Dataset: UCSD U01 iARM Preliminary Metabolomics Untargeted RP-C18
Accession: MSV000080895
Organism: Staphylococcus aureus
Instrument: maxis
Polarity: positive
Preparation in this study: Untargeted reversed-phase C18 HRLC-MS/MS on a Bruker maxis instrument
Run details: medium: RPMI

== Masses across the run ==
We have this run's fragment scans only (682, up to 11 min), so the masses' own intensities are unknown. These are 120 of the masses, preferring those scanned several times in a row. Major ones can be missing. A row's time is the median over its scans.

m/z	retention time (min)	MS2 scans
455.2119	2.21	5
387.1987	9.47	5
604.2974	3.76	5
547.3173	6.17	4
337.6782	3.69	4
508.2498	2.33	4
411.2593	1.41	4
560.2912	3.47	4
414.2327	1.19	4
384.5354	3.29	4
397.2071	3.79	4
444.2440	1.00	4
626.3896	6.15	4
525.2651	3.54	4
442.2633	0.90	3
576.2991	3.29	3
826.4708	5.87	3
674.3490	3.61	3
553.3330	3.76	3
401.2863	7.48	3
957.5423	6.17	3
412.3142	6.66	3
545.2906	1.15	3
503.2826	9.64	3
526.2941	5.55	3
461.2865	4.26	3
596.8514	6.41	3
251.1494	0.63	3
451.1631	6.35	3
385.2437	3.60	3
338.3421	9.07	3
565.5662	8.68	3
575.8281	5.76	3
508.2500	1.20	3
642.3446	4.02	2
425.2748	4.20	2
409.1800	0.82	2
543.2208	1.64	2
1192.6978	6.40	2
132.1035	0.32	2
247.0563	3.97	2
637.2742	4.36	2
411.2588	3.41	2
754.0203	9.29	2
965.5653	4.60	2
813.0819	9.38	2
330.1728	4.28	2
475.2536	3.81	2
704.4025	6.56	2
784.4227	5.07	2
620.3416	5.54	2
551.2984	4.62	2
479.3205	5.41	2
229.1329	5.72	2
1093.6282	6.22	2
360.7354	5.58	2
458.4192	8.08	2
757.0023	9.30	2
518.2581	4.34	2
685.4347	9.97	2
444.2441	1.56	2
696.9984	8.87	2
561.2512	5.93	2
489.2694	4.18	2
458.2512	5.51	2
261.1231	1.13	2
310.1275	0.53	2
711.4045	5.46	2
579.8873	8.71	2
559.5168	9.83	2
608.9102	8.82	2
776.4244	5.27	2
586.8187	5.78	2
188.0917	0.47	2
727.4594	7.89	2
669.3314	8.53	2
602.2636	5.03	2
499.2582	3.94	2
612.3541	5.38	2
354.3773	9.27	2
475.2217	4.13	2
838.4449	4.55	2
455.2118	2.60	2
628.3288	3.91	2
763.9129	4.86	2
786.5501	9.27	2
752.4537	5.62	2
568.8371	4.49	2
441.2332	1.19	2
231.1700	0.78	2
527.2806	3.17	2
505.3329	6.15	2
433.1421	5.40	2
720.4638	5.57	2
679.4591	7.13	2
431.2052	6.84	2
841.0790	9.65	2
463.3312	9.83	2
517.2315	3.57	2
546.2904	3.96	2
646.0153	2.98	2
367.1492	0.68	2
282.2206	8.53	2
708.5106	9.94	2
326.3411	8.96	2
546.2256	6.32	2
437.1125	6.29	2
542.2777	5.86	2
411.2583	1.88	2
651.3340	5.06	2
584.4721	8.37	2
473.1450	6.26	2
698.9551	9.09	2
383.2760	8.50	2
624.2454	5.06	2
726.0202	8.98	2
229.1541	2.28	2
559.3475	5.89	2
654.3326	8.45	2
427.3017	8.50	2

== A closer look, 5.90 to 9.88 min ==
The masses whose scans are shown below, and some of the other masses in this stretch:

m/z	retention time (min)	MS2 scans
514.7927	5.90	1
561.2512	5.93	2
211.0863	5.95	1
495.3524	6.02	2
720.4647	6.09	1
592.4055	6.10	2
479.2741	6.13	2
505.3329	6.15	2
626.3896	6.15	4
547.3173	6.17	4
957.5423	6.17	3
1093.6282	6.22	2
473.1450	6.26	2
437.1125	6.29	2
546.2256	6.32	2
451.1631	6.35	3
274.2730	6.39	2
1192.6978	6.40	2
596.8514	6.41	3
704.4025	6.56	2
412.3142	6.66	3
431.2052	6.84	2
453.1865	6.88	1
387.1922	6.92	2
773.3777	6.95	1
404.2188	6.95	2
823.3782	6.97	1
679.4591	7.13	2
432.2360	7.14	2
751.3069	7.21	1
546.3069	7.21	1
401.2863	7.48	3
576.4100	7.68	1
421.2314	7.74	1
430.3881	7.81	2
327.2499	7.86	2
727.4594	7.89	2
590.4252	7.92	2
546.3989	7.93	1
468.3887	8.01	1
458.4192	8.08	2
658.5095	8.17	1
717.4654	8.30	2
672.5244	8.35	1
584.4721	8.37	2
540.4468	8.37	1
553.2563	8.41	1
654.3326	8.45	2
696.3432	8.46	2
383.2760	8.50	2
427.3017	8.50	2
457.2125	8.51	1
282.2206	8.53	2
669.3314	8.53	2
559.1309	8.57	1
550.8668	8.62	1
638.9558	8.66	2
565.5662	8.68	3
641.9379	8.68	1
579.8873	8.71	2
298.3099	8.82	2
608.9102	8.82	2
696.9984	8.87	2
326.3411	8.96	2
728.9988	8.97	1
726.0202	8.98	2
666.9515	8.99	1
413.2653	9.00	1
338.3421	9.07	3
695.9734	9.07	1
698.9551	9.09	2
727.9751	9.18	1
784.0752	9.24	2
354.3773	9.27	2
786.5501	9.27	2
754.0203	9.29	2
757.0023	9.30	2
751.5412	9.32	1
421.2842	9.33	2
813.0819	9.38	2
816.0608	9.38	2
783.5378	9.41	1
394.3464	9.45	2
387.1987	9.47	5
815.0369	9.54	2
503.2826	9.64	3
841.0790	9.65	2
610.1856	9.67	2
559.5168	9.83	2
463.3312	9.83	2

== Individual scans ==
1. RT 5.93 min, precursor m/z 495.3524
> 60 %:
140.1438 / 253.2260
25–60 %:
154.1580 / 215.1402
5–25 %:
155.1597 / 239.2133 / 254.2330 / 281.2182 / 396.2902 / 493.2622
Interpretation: Small ions: 154.1580 C10H20N+, 140.1438 C9H18N+.

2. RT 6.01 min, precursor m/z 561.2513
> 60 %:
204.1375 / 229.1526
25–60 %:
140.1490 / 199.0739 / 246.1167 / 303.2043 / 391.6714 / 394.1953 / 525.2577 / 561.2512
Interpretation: Formula only (level 4): C33H34F2N2O4, [M+H]+.
Annotated peaks: 229.1526: C12H19F2N2+; 204.1375: C13H18NO+

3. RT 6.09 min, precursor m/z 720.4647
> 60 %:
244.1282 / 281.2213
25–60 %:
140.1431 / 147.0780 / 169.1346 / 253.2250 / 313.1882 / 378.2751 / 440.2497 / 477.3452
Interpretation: Small ions: 140.1431 C9H18N+.

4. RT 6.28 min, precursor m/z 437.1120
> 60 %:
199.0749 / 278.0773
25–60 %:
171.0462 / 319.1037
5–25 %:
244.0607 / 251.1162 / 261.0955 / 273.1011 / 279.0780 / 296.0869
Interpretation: Tentatively nafcillin, CCOc1ccc2ccccc2c1C(O)=NC1C(=O)N2C1SC(C)(C)C2C(=O)O (C21H22N2O5S, [M+Na]+).
Possible structures for C21H22N2O5S [M+Na]+ (probability): 58% nafcillin, CCOc1ccc2ccccc2c1C(O)=NC1C(=O)N2C1SC(C)(C)C2C(=O)O; 42% other

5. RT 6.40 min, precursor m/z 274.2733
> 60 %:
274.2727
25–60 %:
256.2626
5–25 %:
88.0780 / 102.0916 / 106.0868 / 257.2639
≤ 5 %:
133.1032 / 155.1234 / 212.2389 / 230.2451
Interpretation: The ion is C16H36NO2+.
Possible structures (probability): 26% Palmitic acid, CCCCCCCCCCCCCCCC(=O)O as [M+NH4]+; 21% Lauryldiethanolamine, CCCCCCCCCCCCN(CCO)CCO as [M+H]+; 3% Methyl pentadecanoate, CCCCCCCCCCCCCCC(=O)OC as [M+NH4]+; 50% other
Annotated peaks: 274.2727: precursor; 256.2626: C16H34NO+; 212.2389: C14H30N+; 106.0868: C4H12NO2+; 102.0916: C5H12NO+

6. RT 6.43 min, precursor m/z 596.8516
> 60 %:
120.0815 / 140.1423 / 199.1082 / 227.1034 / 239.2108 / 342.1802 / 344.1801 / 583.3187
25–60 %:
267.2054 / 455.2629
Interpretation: Small ions: 140.1423 C9H18N+.

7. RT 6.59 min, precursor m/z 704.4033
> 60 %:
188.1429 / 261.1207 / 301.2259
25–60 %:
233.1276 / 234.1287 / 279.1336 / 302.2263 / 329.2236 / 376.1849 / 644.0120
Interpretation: C39H54N5O7+; most likely C39H53N5O7 as [M+H]+. No structure assigned. A better scan would help confirm this.
Annotated peaks: 329.2236: C20H29N2O2+; 302.2263: C18H28N3O+; 261.1207: C9H17N4O5+; 234.1287: C17H16N+; 188.1429: C13H18N+

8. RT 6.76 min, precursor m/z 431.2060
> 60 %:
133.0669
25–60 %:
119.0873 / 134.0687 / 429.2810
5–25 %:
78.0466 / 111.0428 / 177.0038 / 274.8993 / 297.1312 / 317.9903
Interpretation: Ion formula probably C24H31O7+.
Annotated peaks: 177.0038: C5H5O7+; 133.0669: C9H9O+; 119.0873: C9H11+; 111.0428: C6H7O2+

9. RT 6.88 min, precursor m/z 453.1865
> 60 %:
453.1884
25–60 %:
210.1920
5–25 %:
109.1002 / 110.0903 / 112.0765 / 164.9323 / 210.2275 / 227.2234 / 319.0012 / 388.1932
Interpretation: Ion formula probably C24H30NaO7+. Another ion of the same compound would help confirm this. Some main peaks are unassigned, so the spectrum may be mixed.

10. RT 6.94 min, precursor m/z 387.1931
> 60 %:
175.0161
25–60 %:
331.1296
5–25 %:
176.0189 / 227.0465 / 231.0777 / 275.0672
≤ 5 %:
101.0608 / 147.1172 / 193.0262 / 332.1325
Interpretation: Ion formula probably C19H32O6P+.
Annotated peaks: 331.1296: C15H24O6P+; 275.0672: C11H16O6P+; 231.0777: C10H16O4P+; 227.0465: C10H12O4P+; 193.0262: C6H10O5P+; 175.0161: C6H8O4P+

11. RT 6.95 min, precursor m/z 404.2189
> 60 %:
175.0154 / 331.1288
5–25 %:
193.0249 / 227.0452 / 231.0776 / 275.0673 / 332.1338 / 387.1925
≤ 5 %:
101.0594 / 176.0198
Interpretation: Ion formula probably C19H35NO6P+.
Possible structures for C19H31O6P [M+NH4]+ (probability): 16% CC(C)(C)c1ccc(OP2(=O)OCC(CO)(CO)CO2)c(C(C)(C)C)c1 (in silico); 84% other
Annotated peaks: 387.1925: C19H32O6P+; 331.1288: C15H24O6P+; 275.0673: C11H16O6P+; 231.0776: C10H16O4P+; 193.0249: C6H10O5P+; 175.0154: C6H8O4P+; 101.0594: C5H9O2+

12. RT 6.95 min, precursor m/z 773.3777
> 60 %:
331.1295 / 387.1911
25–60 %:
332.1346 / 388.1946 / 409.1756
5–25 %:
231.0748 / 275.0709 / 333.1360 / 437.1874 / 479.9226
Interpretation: The ion at 387.1911 would be the monomer if this is a proton-bound dimer.

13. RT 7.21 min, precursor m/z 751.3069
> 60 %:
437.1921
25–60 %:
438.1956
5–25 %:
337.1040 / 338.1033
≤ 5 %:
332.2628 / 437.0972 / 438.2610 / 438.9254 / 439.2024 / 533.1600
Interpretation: Formula candidates: C40H51N2O8S2+, score 0.27.

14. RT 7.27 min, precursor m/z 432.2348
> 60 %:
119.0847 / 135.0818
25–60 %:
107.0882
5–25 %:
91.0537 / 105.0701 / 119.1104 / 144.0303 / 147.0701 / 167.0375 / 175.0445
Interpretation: Ion formula probably C24H34NO6+. A better scan would help confirm this.
Annotated peaks: 144.0303: C5H6NO4+; 135.0818: C9H11O+; 119.0847: C9H11+; 105.0701: C8H9+; 91.0537: C7H7+

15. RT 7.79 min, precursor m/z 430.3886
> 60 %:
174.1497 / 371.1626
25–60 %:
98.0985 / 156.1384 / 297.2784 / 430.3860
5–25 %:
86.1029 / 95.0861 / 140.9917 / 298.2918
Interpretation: Ion formula probably C25H52NO4+. A better scan would help confirm this.

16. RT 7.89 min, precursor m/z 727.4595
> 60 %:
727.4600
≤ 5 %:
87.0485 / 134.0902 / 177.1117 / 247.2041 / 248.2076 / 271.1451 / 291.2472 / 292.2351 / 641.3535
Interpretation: The ion is C37H68NaO12+. Another ion of the same compound would help confirm this.

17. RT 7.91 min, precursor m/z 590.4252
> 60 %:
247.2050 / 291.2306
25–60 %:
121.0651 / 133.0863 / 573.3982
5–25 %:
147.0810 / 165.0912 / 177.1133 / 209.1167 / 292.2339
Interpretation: [M+NH4]+ of C31H56O9; a weak lead is CCCCCCCCCc1ccc(OCCOCCOCCOCCOCCOCCOCCOCCO)cc1 or something close to it.
Possible structures for C31H56O9 [M+NH4]+ (probability): 19% CCCCCCC(C)(C)c1ccc(OCCOCCOCCOCCOCCOCCOCCOCCO)cc1; 19% CCCCCCCCCc1ccc(OCCOCCOCCOCCOCCOCCOCCOCCO)cc1; 62% other
Annotated peaks: 573.3982: C31H57O9+; 291.2306: C19H31O2+; 247.2050: C17H27O+; 209.1167: C12H17O3+; 165.0912: C10H13O2+; 147.0810: C10H11O+; 121.0651: C8H9O+

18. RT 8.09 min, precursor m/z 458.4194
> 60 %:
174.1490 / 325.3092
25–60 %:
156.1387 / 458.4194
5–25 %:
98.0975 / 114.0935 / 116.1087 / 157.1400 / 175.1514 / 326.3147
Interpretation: A weak lead: Cer 27:0;O3, C27H55NO4, [M+H]+.
Annotated peaks: 458.4194: precursor; 325.3092: C21H41O2+; 174.1490: C9H20NO2+; 156.1387: C9H18NO+; 116.1087: C6H14NO+; 114.0935: C6H12NO+; 98.0975: C6H12N+

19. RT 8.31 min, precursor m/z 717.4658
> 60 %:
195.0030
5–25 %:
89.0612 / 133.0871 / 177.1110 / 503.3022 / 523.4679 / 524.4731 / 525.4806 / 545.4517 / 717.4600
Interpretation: Ion formula probably C36H71NaO10P+.
Annotated peaks: 503.3022: C22H48O10P+; 195.0030: C3H9NaO6P+

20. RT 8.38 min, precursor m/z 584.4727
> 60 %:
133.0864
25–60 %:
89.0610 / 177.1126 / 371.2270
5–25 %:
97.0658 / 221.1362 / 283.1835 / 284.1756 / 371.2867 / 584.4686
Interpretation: [M+NH4]+ of C30H62O9; a weak lead is CCCCCCCCCCCCCCOCCOCCOCCOCCOCCOCCOCCOCCO or something close to it.
Annotated peaks: 584.4686: precursor; 371.2270: C16H35O9+; 177.1126: C8H17O4+; 133.0864: C6H13O3+; 97.0658: C6H9O+; 89.0610: C4H9O2+

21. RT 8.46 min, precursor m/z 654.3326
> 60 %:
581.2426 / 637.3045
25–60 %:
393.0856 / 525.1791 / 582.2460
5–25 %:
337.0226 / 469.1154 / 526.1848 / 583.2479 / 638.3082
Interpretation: Losses from the precursor: NH3 to 637.3045. Formula candidates: C42H44N3O4+, score 0.17.

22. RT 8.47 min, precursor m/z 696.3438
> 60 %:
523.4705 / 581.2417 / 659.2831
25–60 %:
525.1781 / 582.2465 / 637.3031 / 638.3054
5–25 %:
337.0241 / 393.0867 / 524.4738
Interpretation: No annotation.

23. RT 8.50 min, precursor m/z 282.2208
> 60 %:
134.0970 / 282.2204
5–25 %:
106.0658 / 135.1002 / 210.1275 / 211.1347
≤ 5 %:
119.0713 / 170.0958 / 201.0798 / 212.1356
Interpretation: [M+H]+ of C20H27N; a weak lead is DBDPA, CC(C)(C)c1ccc(Nc2ccc(C(C)(C)C)cc2)cc1 or something close to it. A better scan would help confirm this.
Possible structures for C20H27N [M+H]+ (probability): 35% DBDPA, CC(C)(C)c1ccc(Nc2ccc(C(C)(C)C)cc2)cc1; 12% N-phenyl-4-(2,4,4-trimethylpentan-2-yl)aniline, CC(C)(C)CC(C)(C)c1ccc(Nc2ccccc2)cc1; 53% other
Annotated peaks: 282.2204: precursor; 210.1275: C15H16N+; 134.0970: C9H12N+; 106.0658: C7H8N+

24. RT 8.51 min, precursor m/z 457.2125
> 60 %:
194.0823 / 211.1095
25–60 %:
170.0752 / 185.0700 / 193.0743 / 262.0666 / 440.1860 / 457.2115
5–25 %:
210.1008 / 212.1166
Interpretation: Tentatively Sudan Black B, CC1(C)Nc2cccc3c(N=Nc4ccc(N=Nc5ccccc5)c5ccccc45)ccc(c23)N1 (C29H24N6, [M+H]+).
Possible structures for C29H24N6 [M+H]+ (probability): 58% Sudan Black B, CC1(C)Nc2cccc3c(N=Nc4ccc(N=Nc5ccccc5)c5ccccc45)ccc(c23)N1; 19% CC1(C)Nc2cccc3ccc(N=Nc4ccc(N=Nc5ccccc5)c5ccccc45)c(c23)N1; 13% CC1(C)Nc2cccc3c(N=Nc4c(N=Nc5ccccc5)ccc5ccccc45)ccc(c23)N1; 10% other
Annotated peaks: 457.2115: precursor; 440.1860: C29H22N5+; 212.1166: C13H14N3+

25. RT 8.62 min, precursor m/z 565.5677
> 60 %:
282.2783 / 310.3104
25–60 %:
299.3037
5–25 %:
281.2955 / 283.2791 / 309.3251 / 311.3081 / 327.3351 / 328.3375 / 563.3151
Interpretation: [M+H]+ of C36H72N2O2; probably N-[2-(hexadecanoylamino)ethyl]octadecanamide, CCCCCCCCCCCCCCCCCC(=O)NCCNC(=O)CCCCCCCCCCCCCCC or a near isomer.
Annotated peaks: 327.3351: C20H43N2O+; 311.3081: C19H39N2O+; 310.3104: C20H40NO+; 309.3251: C20H41N2+; 299.3037: C18H39N2O+; 282.2783: C18H36NO+; 281.2955: C18H37N2+

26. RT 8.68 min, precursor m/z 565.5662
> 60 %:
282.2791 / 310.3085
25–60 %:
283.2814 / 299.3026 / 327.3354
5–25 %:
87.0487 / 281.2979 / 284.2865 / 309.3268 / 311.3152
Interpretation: Ion formula probably C36H73N2O2+.
Possible structures for C36H72N2O2 [M+H]+ (probability): 21% N-[2-(hexadecanoylamino)ethyl]octadecanamide, CCCCCCCCCCCCCCCCCC(=O)NCCNC(=O)CCCCCCCCCCCCCCC; 14% N-[4-(hexadecanoylamino)butyl]hexadecanamide, CCCCCCCCCCCCCCCC(=O)NCCCCNC(=O)CCCCCCCCCCCCCCC; 65% other
Annotated peaks: 327.3354: C20H43N2O+; 310.3085: C20H40NO+; 309.3268: C20H41N2+; 282.2791: C18H36NO+; 281.2979: C18H37N2+

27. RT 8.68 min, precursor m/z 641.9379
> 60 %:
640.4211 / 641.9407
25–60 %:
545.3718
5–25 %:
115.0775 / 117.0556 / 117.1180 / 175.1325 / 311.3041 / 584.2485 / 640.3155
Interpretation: Small ions: 115.0775 C6H11O2+.

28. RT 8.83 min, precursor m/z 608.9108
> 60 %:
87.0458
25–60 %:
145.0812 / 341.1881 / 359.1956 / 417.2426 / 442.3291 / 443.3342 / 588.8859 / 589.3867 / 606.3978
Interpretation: Small ions: 87.0458 C4H7O2+.

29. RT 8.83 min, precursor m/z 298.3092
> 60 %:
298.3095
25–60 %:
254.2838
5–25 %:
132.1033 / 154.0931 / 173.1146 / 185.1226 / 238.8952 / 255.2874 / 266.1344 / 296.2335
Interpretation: Ion formula probably C19H40NO+. Some main peaks are unassigned, so the spectrum may be mixed.

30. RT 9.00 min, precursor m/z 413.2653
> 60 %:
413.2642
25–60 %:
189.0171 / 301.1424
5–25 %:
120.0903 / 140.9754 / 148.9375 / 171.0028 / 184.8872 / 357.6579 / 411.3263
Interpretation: Ion formula probably C24H38NaO4+.

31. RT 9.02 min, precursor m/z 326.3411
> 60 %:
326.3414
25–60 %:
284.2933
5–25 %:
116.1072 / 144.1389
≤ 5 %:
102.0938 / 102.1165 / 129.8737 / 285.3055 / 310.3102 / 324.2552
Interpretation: Ion formula probably C21H44NO+.
Possible structures for C21H43NO [M+H]+ (probability): 38% N-propyloctadecanamide, CCCCCCCCCCCCCCCCCC(=O)NCCC; 62% other
Annotated peaks: 326.3414: precursor; 310.3102: C20H40NO+; 284.2933: C18H38NO+; 144.1389: C8H18NO+; 116.1072: C6H14NO+

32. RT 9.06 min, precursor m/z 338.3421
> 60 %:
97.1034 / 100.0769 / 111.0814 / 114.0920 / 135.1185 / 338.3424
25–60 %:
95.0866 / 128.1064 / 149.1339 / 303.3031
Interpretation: C22H44NO+; most likely C22H43NO as [M+H]+. No structure assigned.
Annotated peaks: 338.3424: precursor; 303.3031: C22H39+; 149.1339: C11H17+; 135.1185: C10H15+; 128.1064: C7H14NO+; 114.0920: C6H12NO+; 111.0814: C7H11O+; 100.0769: C5H10NO+; 97.1034: C7H13+; 95.0866: C7H11+

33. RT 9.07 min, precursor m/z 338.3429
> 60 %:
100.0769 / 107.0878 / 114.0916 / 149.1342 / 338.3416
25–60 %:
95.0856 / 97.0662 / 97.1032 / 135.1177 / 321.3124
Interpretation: The ion is C22H44NO+.
Annotated peaks: 338.3416: precursor; 149.1342: C11H17+; 135.1177: C10H15+; 114.0916: C6H12NO+; 100.0769: C5H10NO+; 97.1032: C7H13+; 97.0662: C6H9O+; 95.0856: C7H11+

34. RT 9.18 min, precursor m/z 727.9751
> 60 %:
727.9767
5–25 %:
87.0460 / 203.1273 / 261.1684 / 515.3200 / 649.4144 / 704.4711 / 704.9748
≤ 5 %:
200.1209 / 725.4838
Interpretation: Small ions: 87.0460 C4H7O2+.

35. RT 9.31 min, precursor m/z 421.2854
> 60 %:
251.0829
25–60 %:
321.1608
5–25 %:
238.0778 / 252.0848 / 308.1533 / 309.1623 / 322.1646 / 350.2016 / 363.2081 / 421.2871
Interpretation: C27H37N2O2+; most likely C27H36N2O2 as [M+H]+. No structure assigned.
Possible structures for C27H36N2O2 [M+H]+ (probability): 10% 1-(2-ethylhexylamino)-4-(pentylamino)anthracene-9,10-dione, CCCCCNc1ccc(NCC(CC)CCCC)c2c1C(=O)c1ccccc1C2=O; 9% CCCCCCCCNc1ccc(NCCCCC)c2c1C(=O)c1ccccc1C2=O (in silico); 9% CCCCC(CC)CNc1ccc(NCCC(C)C)c2c1C(=O)c1ccccc1C2=O; 72% other
Annotated peaks: 421.2871: precursor; 363.2081: C23H27N2O2+; 321.1608: C20H21N2O2+; 309.1623: C19H21N2O2+; 251.0829: C15H11N2O2+

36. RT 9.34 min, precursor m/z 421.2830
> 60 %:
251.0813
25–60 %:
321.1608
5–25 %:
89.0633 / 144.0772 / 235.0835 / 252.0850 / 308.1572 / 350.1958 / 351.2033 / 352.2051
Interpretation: Ion formula probably C27H37N2O2+.

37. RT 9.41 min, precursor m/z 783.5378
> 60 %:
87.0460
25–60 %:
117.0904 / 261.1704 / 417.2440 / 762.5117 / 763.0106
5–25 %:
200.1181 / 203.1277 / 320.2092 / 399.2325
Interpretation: Small ions: 87.0460 C4H7O2+.

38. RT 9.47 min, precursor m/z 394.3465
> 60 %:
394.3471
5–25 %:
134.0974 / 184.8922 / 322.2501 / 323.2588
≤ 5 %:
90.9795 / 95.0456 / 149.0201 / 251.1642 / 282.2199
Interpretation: C28H44N+; most likely C28H43N as [M+H]+. No structure assigned.
Possible structures for C28H43N [M+H]+ (probability): 19% DODPA, CC(C)(C)CC(C)(C)c1ccc(Nc2ccc(C(C)(C)CC(C)(C)C)cc2)cc1; 81% other
Annotated peaks: 394.3471: precursor; 282.2199: C20H28N+; 134.0974: C9H12N+

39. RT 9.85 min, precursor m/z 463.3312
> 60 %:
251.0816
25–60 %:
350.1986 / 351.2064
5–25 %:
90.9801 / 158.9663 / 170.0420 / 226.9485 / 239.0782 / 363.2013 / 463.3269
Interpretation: Ion formula probably C30H43N2O2+.
Annotated peaks: 351.2064: C22H27N2O2+; 251.0816: C15H11N2O2+

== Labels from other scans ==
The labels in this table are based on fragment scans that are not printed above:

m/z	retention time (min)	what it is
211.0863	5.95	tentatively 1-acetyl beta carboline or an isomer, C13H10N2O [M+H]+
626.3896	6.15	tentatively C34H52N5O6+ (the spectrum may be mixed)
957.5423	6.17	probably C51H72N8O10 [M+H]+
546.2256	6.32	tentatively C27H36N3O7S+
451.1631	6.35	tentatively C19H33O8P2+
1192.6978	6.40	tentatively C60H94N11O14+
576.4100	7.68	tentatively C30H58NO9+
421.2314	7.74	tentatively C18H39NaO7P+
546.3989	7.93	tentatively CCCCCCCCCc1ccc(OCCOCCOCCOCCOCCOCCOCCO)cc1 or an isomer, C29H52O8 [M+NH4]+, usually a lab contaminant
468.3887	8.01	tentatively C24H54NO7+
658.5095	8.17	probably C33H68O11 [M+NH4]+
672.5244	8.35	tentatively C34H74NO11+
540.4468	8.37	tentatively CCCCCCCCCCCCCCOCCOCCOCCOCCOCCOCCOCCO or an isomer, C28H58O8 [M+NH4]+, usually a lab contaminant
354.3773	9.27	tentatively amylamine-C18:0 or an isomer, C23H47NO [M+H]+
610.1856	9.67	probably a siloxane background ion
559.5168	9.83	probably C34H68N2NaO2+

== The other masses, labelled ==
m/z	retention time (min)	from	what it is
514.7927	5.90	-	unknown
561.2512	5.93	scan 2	probably C33H34F2N2O4 [M+H]+
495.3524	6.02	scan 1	unknown
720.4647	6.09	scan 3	unknown
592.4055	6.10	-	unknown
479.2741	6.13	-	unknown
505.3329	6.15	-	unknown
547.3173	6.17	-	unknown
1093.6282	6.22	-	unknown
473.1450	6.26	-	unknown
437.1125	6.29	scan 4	tentatively nafcillin, C21H22N2O5S [M+Na]+
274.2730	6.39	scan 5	C16H36NO2+
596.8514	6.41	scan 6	unknown
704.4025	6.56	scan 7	probably C39H53N5O7 [M+H]+
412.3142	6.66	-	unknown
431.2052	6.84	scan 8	tentatively C24H31O7+
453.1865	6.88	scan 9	tentatively C24H30NaO7+ (the spectrum may be mixed)
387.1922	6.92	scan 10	tentatively C19H32O6P+
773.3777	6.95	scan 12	unknown
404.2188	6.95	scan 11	tentatively C19H35NO6P+
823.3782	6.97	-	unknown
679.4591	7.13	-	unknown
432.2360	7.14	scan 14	tentatively C24H34NO6+
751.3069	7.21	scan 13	unknown
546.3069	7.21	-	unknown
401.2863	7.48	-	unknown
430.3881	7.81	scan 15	tentatively C25H52NO4+
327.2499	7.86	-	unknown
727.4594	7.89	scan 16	probably C37H68NaO12+
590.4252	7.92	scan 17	tentatively CCCCCCCCCc1ccc(OCCOCCOCCOCCOCCOCCOCCOCCO)cc1 or an isomer, C31H56O9 [M+NH4]+, usually a lab contaminant
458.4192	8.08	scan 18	tentatively Cer 27:0;O3, C27H55NO4 [M+H]+
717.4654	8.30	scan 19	tentatively C36H71NaO10P+
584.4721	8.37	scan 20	tentatively CCCCCCCCCCCCCCOCCOCCOCCOCCOCCOCCOCCOCCO or an isomer, C30H62O9 [M+NH4]+, usually a lab contaminant
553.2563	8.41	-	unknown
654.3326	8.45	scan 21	unknown
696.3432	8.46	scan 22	unknown
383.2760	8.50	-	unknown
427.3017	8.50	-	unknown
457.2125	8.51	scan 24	tentatively Sudan Black B, C29H24N6 [M+H]+, usually a lab contaminant
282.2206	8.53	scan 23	tentatively DBDPA or an isomer, C20H27N [M+H]+, usually a lab contaminant
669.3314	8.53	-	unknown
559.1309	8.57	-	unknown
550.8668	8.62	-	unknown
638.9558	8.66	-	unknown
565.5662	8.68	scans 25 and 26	likely N-[2-(hexadecanoylamino)ethyl]octadecanamide or an isomer, C36H72N2O2 [M+H]+, usually a lab contaminant
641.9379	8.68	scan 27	unknown
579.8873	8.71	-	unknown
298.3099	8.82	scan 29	tentatively C19H40NO+ (the spectrum may be mixed)
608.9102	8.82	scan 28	unknown
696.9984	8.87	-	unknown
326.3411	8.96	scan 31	tentatively C21H44NO+
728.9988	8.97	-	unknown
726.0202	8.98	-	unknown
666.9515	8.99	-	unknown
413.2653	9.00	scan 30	tentatively C24H38NaO4+
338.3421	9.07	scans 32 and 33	probably C22H43NO [M+H]+
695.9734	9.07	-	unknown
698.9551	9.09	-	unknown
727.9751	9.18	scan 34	unknown
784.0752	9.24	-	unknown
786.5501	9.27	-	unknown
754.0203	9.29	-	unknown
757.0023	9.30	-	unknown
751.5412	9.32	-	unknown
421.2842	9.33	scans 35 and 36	probably C27H36N2O2 [M+H]+
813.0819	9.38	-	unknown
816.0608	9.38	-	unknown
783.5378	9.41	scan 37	unknown
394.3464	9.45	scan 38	probably C28H43N [M+H]+
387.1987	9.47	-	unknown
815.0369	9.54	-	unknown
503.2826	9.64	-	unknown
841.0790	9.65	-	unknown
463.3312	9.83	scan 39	tentatively C30H43N2O2+